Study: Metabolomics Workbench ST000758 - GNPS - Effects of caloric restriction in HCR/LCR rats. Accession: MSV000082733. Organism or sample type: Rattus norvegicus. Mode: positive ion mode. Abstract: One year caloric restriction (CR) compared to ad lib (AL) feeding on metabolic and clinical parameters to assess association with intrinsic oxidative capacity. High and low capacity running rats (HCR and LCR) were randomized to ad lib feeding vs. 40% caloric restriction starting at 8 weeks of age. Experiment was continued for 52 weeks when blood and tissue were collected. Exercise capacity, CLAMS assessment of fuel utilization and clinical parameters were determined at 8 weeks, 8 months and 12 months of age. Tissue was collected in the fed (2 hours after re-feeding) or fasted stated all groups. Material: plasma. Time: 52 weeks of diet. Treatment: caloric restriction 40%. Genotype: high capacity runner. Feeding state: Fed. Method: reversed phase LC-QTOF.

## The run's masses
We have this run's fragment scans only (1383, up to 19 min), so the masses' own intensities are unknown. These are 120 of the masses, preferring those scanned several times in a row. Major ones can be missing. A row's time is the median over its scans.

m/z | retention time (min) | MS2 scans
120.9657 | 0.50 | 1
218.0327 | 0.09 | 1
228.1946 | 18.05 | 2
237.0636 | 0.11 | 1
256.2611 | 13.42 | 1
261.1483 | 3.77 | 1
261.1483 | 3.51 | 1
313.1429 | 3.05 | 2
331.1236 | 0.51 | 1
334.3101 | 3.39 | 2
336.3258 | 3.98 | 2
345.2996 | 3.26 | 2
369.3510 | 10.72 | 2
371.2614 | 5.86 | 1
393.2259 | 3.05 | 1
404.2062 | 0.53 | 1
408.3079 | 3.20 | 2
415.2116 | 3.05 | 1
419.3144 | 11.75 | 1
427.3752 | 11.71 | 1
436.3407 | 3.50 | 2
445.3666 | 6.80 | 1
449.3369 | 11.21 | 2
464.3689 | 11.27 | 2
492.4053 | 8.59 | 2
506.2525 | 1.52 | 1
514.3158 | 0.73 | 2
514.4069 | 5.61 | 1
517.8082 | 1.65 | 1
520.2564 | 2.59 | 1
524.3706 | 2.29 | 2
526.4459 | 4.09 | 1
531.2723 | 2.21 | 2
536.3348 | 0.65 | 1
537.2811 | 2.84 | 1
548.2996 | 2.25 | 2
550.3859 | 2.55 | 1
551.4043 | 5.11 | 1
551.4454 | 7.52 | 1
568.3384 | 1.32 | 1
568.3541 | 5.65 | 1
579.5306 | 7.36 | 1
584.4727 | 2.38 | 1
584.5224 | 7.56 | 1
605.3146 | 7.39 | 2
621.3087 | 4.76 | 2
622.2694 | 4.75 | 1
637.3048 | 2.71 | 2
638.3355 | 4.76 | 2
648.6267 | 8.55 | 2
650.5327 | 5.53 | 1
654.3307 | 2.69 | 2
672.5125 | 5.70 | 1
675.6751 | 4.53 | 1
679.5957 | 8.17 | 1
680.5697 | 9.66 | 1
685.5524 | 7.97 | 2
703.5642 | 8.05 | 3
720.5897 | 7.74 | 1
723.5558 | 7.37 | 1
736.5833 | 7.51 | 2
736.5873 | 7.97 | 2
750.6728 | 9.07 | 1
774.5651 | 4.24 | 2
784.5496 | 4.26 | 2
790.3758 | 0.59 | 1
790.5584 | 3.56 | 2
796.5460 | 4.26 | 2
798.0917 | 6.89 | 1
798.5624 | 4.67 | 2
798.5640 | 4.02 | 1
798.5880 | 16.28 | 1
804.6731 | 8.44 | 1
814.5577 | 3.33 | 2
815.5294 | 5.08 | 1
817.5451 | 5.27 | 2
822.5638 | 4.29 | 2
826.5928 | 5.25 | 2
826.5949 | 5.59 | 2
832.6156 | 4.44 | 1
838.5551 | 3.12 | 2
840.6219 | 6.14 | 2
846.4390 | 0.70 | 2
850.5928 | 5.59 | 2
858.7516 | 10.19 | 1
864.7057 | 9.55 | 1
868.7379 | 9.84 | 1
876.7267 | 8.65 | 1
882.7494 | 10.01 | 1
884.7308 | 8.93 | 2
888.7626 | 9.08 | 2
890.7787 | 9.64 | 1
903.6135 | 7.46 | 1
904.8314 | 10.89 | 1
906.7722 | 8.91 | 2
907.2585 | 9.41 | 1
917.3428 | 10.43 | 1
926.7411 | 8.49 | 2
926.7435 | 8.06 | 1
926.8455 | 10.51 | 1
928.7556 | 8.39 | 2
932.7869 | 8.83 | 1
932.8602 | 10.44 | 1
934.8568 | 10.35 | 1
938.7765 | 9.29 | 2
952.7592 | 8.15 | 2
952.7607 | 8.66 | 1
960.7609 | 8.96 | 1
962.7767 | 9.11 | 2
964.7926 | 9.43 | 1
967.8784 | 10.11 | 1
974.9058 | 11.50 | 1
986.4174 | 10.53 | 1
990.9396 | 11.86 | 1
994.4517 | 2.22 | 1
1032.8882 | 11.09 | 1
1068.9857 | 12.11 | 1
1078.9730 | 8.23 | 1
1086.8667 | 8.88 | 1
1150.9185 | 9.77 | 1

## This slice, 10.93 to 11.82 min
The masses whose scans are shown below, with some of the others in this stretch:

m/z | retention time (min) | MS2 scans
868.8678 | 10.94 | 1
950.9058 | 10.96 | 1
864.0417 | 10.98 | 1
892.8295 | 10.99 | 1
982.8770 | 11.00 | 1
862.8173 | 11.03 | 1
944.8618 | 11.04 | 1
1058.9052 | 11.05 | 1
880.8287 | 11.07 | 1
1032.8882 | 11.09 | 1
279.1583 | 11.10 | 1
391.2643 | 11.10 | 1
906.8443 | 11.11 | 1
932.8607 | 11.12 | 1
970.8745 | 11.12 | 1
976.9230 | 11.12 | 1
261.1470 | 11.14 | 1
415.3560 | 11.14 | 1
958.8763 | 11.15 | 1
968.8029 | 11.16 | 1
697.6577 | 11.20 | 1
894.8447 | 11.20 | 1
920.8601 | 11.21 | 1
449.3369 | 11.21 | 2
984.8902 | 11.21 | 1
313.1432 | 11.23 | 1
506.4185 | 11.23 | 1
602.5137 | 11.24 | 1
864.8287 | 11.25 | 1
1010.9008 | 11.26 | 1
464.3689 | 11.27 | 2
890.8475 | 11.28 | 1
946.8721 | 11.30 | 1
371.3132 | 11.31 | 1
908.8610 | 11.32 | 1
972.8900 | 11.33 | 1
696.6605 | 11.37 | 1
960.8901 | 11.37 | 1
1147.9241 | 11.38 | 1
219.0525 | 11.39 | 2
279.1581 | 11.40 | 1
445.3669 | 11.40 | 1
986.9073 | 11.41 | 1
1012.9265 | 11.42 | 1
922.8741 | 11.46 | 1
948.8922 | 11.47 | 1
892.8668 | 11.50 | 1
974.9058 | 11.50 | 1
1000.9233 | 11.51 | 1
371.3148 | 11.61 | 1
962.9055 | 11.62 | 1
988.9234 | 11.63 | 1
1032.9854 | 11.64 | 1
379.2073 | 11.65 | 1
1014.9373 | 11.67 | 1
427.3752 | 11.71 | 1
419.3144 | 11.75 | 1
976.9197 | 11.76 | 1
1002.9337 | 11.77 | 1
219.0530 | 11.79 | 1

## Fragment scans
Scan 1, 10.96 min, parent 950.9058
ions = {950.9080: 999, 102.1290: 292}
Tentative composition C60H120NO6+.

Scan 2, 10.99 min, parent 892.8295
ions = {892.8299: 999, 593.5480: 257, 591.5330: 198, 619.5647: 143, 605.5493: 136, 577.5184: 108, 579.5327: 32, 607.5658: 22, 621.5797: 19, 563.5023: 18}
Lipid: TG 53:1 (C56H106O6, [M+NH4]+).
Fragment ions: 892.8299 C56H110NO6+ (precursor); 621.5797 C40H77O4+; 619.5647 C40H75O4+; 607.5658 C39H75O4+; 605.5493 C39H73O4+; 593.5480 C38H73O4+; 591.5330 C38H71O4+; 579.5327 C37H71O4+; 577.5184 C37H69O4+; 563.5023 C36H67O4+

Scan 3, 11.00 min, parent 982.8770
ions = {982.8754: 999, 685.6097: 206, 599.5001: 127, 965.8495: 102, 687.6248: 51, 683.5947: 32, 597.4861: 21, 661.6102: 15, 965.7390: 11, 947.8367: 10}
Level 3: TG 60:5 | C63H112O6 | [M+NH4]+.
Fragment ions: 982.8754 C63H116NO6+ (precursor); 965.8495 C63H113O6+ (loss of NH3); 683.5947 C45H79O4+; 661.6102 C43H81O4+; 597.4861 C39H65O4+

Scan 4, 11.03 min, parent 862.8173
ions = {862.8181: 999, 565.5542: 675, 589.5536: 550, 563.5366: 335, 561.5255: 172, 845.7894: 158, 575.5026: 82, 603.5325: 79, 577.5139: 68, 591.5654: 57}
Tentative composition C55H108NO5+.
Fragment ions: 862.8181 C55H108NO5+ (precursor); 589.5536 C39H73O3+; 565.5542 C37H73O3+; 561.5255 C37H69O3+

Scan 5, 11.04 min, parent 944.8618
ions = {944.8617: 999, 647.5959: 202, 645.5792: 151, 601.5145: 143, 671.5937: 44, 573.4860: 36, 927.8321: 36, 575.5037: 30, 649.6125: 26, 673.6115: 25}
triacylglycerol; TG 57:3; C60H110O6; [M+NH4]+.
Fragment ions: 944.8617 C60H114NO6+ (precursor); 673.6115 C44H81O4+; 649.6125 C42H81O4+; 647.5959 C42H79O4+; 645.5792 C42H77O4+; 575.5037 C37H67O4+; 573.4860 C37H65O4+

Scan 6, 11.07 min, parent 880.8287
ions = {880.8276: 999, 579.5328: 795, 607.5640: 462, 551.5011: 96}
[M+NH4]+ of TG 52:0, C55H106O6 (rule-based lipid annotation).
Fragment ions: 880.8276 C55H110NO6+ (precursor); 607.5640 C39H75O4+; 579.5328 C37H71O4+; 551.5011 C35H67O4+

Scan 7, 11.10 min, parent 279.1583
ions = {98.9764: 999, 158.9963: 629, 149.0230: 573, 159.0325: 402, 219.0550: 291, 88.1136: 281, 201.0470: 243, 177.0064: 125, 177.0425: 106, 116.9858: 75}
Reads as calcium adduct ion (CaC10H27N2O4+).

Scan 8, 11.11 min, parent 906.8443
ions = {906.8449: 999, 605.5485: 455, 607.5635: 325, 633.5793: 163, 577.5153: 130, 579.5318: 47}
Level 3: TG 54:1 | C57H108O6 | [M+NH4]+.
Fragment ions: 906.8449 C57H112NO6+ (precursor); 633.5793 C41H77O4+; 607.5635 C39H75O4+; 605.5485 C39H73O4+

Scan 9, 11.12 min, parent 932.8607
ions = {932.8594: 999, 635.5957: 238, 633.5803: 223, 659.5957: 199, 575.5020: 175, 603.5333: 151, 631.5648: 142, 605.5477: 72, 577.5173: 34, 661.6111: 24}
triacylglycerol; TG 56:2; C59H110O6; [M+NH4]+.
Fragment ions: 932.8594 C59H114NO6+ (precursor); 661.6111 C43H81O4+; 659.5957 C43H79O4+; 635.5957 C41H79O4+; 633.5803 C41H77O4+; 631.5648 C41H75O4+; 605.5477 C39H73O4+; 603.5333 C39H71O4+; 577.5173 C37H69O4+; 575.5020 C37H67O4+

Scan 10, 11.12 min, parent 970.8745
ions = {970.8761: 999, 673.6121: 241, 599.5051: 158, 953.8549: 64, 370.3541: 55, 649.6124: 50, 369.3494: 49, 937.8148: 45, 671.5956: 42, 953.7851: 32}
Level 3: TG 59:4 | C62H112O6 | [M+NH4]+.
Fragment ions: 970.8761 C62H116NO6+ (precursor); 953.8549 C62H113O6+ (loss of NH3); 673.6121 C44H81O4+; 671.5956 C44H79O4+; 649.6124 C42H81O4+; 599.5051 C39H67O4+

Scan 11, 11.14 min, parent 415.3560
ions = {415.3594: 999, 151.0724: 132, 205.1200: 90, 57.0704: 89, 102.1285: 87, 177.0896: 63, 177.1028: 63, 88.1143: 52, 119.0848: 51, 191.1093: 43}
Composition C28H47O2+; not identified further. This scan alone may not settle the call.

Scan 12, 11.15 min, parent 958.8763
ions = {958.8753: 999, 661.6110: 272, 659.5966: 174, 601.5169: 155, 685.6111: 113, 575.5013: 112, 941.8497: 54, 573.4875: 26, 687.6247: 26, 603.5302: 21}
Lipid: TG 58:3 (C61H112O6, [M+NH4]+).
Fragment ions: 958.8753 C61H116NO6+ (precursor); 941.8497 C61H113O6+ (loss of NH3); 685.6111 C45H81O4+; 661.6110 C43H81O4+; 659.5966 C43H79O4+; 601.5169 C39H69O4+; 575.5013 C37H67O4+; 573.4875 C37H65O4+

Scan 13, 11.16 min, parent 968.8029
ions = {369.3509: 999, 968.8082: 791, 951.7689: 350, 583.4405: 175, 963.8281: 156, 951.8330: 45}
Tentative composition C64H106NO5+.
Fragment ions: 968.8082 C64H106NO5+ (precursor); 369.3509 C27H45+

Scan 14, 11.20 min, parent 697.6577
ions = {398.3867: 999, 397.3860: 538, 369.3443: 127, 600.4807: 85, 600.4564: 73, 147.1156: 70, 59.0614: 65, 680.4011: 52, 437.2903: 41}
Reads as inorganic or metal-containing ion. This scan alone may not settle the call.

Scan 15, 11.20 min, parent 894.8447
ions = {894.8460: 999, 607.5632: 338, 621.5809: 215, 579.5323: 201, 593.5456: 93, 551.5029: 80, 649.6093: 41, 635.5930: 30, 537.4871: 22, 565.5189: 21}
triacylglycerol; TG 53:0; C56H108O6; [M+NH4]+. Sum composition; the individual chains are not resolved.
Fragment ions: 894.8460 C56H112NO6+ (precursor); 621.5809 C40H77O4+; 579.5323 C37H71O4+; 565.5189 C36H69O4+; 551.5029 C35H67O4+; 537.4871 C34H65O4+

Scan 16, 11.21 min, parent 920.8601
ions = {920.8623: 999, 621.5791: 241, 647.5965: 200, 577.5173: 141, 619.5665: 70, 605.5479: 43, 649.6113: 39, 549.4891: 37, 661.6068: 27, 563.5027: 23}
triacylglycerol; TG 55:1; C58H110O6; [M+NH4]+.
Fragment ions: 920.8623 C58H114NO6+ (precursor); 661.6068 C42H79NO4+•; 649.6113 C42H81O4+; 647.5965 C42H79O4+; 621.5791 C40H77O4+; 619.5665 C40H75O4+; 605.5479 C39H73O4+; 577.5173 C37H69O4+; 563.5027 C36H67O4+; 549.4891 C35H65O4+

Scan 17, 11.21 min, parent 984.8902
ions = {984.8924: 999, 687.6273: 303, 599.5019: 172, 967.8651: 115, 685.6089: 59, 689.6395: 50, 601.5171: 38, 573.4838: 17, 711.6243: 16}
Lipid: TG 60:4 (C63H114O6, [M+NH4]+).
Fragment ions: 984.8924 C63H118NO6+ (precursor); 967.8651 C63H115O6+ (loss of NH3); 687.6273 C45H83O4+; 601.5171 C39H69O4+; 599.5019 C39H67O4+

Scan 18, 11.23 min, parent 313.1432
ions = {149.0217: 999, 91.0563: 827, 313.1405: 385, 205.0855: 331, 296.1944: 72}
Composition C19H21O4+; not identified further. This scan alone may not settle the call. Some main peaks are unassigned, so the spectrum may be mixed.

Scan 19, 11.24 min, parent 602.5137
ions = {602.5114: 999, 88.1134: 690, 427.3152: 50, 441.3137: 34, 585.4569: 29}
Tentative composition C38H68NO4+. This scan alone may not settle the call.
Fragment ions: 602.5114 C38H68NO4+ (precursor); 88.1134 C5H14N+
Ranked candidates: CCCCCNC(=O)CCCCCCCCCCCCCOC1CC2(C)C(O)CCC2C2CCC3CC(=O)CCC3(C)C12 as [M+H]+: 0.11; CCCCCCCCCCCCCCCCCCCCCCCCCCCCCc1cc(=O)c2c(O)cc(O)cc2o1 as [M+NH4]+: 0.08; none of these: 0.81

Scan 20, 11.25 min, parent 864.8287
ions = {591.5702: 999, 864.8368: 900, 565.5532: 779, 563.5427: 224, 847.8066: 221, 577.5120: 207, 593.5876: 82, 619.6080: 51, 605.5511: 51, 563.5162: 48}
Tentative composition C55H110NO5+.
Fragment ions: 864.8368 C55H110NO5+ (precursor); 619.6080 C41H79O3+; 593.5876 C39H77O3+; 591.5702 C39H75O3+; 565.5532 C37H73O3+; 563.5427 C37H71O3+

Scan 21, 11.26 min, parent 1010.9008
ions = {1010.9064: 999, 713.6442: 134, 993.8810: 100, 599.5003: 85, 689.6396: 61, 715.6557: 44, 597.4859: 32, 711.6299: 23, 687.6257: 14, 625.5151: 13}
Ion C65H120NO6+, likely [M+NH4]+ of C65H116O6; structure open.
Fragment ions: 1010.9064 C65H120NO6+ (precursor); 993.8810 C65H117O6+ (loss of NH3); 713.6442 C47H85O4+; 711.6299 C47H83O4+; 687.6257 C45H83O4+; 597.4859 C39H65O4+

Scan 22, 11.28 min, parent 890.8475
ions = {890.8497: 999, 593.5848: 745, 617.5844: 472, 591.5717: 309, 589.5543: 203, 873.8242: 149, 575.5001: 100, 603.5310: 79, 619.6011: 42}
Tentative composition C57H112NO5+.
Fragment ions: 890.8497 C57H112NO5+ (precursor); 873.8242 C57H109O5+ (loss of NH3); 619.6011 C41H79O3+; 617.5844 C41H77O3+; 593.5848 C39H77O3+; 591.5717 C39H75O3+; 589.5543 C39H73O3+

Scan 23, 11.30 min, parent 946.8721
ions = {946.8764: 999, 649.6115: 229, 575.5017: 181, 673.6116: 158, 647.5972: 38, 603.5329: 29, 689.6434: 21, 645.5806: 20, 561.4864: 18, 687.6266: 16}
triacylglycerol; TG 57:2; C60H112O6; [M+NH4]+.
Fragment ions: 946.8764 C60H116NO6+ (precursor); 689.6434 C45H85O4+; 687.6266 C45H83O4+; 673.6116 C44H81O4+; 649.6115 C42H81O4+; 647.5972 C42H79O4+; 645.5806 C42H77O4+; 603.5329 C39H71O4+; 575.5017 C37H67O4+; 561.4864 C36H65O4+

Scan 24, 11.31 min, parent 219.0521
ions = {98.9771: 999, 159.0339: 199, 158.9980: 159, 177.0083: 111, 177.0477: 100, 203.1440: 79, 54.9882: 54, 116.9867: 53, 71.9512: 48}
Reads as metal adduct ion.

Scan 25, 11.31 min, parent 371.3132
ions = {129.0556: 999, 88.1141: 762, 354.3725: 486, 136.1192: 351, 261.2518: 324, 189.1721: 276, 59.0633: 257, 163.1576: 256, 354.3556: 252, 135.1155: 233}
Tentative composition C22H43O4+. This spectrum alone may not be enough to confirm it.

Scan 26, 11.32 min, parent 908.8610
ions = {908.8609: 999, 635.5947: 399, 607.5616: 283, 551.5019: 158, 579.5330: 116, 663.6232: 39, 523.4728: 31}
triacylglycerol; TG 54:0; C57H110O6; [M+NH4]+.
Fragment ions: 908.8609 C57H114NO6+ (precursor); 635.5947 C41H79O4+; 579.5330 C37H71O4+; 551.5019 C35H67O4+; 523.4728 C33H63O4+

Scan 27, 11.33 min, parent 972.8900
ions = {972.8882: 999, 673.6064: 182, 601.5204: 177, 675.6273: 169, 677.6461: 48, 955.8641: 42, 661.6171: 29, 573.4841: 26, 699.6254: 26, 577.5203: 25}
Formula only (level 4): ion C62H118NO6+; adduct uncertain.
Fragment ions: 972.8882 C62H118NO6+ (precursor); 677.6461 C44H85O4+; 675.6273 C44H83O4+; 673.6064 C43H79NO4+•; 661.6171 C43H81O4+; 601.5204 C39H69O4+; 577.5203 C37H69O4+

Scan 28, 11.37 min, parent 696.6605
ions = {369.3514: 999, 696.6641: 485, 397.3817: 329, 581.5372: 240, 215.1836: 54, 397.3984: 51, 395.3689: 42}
Lipid: CE 20:1 (C47H82O2, [M+NH4]+).
Fragment ions: 696.6641 C47H86NO2+ (precursor); 397.3817 C29H49+; 395.3689 C29H47+; 369.3514 C27H45+

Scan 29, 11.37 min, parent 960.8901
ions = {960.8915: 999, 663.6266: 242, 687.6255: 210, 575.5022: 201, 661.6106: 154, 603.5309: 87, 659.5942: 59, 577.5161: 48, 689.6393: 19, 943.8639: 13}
triacylglycerol; TG 58:2; C61H114O6; [M+NH4]+.
Fragment ions: 960.8915 C61H118NO6+ (precursor); 687.6255 C45H83O4+; 663.6266 C43H83O4+; 661.6106 C43H81O4+; 575.5022 C37H67O4+

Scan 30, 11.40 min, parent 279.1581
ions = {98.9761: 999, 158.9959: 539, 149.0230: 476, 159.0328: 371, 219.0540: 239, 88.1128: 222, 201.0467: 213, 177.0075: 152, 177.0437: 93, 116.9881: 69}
Reads as calcium adduct ion (CaC10H27N2O4+).

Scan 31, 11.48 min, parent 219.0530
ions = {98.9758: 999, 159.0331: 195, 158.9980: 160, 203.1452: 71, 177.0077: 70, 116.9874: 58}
Reads as metal adduct ion.

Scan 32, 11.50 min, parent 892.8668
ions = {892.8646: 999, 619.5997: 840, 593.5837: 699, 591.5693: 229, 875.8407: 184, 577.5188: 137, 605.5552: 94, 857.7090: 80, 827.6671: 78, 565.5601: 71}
Tentative composition C57H114NO5+.
Fragment ions: 892.8646 C57H114NO5+ (precursor); 875.8407 C57H111O5+ (loss of NH3); 619.5997 C41H79O3+; 591.5693 C39H75O3+; 565.5601 C37H73O3+

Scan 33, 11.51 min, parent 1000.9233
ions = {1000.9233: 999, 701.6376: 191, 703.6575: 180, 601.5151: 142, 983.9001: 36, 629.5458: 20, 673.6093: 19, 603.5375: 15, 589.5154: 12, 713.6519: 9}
Composition C64H122NO6+; not identified further.
Fragment ions: 1000.9233 C64H122NO6+ (precursor); 983.9001 C64H119O6+ (loss of NH3); 703.6575 C46H87O4+; 701.6376 C45H83NO4+•; 603.5375 C39H71O4+

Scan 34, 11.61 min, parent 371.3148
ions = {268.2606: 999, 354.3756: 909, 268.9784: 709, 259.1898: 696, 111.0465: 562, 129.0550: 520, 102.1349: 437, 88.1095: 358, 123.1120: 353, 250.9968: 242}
Unassigned.

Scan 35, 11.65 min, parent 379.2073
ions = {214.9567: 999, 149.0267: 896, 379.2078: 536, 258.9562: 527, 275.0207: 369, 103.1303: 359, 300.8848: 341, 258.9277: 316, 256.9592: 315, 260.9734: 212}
Unassigned.

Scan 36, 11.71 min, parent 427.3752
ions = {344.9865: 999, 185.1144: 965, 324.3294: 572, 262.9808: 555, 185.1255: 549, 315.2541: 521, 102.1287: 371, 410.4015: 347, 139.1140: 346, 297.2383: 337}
Composition C26H51O4+; not identified further. This scan alone may not settle the call.

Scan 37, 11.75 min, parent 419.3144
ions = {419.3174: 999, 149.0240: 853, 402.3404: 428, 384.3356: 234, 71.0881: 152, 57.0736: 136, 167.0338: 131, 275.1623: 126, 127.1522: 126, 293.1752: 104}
Composition C26H43O4+; not identified further. This scan alone may not settle the call.

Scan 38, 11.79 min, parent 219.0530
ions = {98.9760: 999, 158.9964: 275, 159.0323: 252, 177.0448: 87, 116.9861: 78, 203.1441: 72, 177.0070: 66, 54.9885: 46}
Reads as metal adduct ion.

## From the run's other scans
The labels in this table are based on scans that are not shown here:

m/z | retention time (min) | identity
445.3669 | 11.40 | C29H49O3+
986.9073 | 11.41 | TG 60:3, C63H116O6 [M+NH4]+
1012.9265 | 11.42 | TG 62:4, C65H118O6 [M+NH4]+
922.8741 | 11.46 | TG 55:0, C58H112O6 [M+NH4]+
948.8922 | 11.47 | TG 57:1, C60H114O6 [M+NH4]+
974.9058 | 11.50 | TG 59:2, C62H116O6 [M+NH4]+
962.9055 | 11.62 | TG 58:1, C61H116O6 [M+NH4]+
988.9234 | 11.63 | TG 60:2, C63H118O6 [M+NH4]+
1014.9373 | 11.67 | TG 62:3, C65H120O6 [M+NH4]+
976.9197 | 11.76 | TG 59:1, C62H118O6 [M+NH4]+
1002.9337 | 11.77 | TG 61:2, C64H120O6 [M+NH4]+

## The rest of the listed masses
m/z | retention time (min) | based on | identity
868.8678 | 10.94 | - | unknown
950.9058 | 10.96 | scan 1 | tentatively C60H120NO6+
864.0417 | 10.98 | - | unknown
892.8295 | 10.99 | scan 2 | TG 53:1, C56H106O6 [M+NH4]+
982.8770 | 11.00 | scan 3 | TG 60:5, C63H112O6 [M+NH4]+
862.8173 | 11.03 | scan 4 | tentatively C55H108NO5+
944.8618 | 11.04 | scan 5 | TG 57:3, C60H110O6 [M+NH4]+
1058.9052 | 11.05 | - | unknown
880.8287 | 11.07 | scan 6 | TG 52:0, C55H106O6 [M+NH4]+
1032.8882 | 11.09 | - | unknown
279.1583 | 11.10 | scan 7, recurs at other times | probably a calcium adduct ion (perhaps background, or a peak's tail)
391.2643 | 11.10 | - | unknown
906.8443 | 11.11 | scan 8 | TG 54:1, C57H108O6 [M+NH4]+
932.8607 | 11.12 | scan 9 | TG 56:2, C59H110O6 [M+NH4]+
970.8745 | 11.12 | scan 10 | TG 59:4, C62H112O6 [M+NH4]+
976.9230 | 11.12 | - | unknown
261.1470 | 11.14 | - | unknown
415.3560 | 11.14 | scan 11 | probably C28H47O2+
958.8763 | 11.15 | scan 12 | TG 58:3, C61H112O6 [M+NH4]+
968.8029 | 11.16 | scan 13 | tentatively C64H106NO5+
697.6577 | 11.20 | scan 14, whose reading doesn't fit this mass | unknown
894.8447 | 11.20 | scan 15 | TG 53:0, C56H108O6 [M+NH4]+
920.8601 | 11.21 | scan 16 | TG 55:1, C58H110O6 [M+NH4]+
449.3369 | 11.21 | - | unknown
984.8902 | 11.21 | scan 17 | TG 60:4, C63H114O6 [M+NH4]+
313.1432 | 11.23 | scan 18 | probably C19H21O4+ (the spectrum may be mixed)
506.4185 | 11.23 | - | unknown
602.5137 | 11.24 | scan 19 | tentatively C38H68NO4+
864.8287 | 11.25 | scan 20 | tentatively C55H110NO5+
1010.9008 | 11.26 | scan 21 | probably C65H116O6 [M+NH4]+
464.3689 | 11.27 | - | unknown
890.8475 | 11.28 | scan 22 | tentatively C57H112NO5+
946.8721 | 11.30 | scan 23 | TG 57:2, C60H112O6 [M+NH4]+
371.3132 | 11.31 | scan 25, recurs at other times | tentatively C22H43O4+ (perhaps background, or a peak's tail)
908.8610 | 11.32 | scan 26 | TG 54:0, C57H110O6 [M+NH4]+
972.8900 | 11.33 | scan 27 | C62H118NO6+
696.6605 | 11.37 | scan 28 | CE 20:1, C47H82O2 [M+NH4]+
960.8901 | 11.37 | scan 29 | TG 58:2, C61H114O6 [M+NH4]+
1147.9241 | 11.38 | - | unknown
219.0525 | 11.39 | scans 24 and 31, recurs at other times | probably a metal adduct ion (perhaps background, or a peak's tail)
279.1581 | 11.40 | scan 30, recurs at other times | probably a calcium adduct ion (perhaps background, or a peak's tail)
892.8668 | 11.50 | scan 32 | tentatively C57H114NO5+
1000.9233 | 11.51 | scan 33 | C64H122NO6+
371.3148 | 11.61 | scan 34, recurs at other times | unknown (perhaps background, or a peak's tail)
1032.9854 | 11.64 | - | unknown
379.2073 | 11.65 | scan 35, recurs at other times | unknown (perhaps background, or a peak's tail)
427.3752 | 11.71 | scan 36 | probably C26H51O4+
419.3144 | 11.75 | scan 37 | probably C26H43O4+
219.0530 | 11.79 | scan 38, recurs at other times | probably a metal adduct ion (perhaps background, or a peak's tail)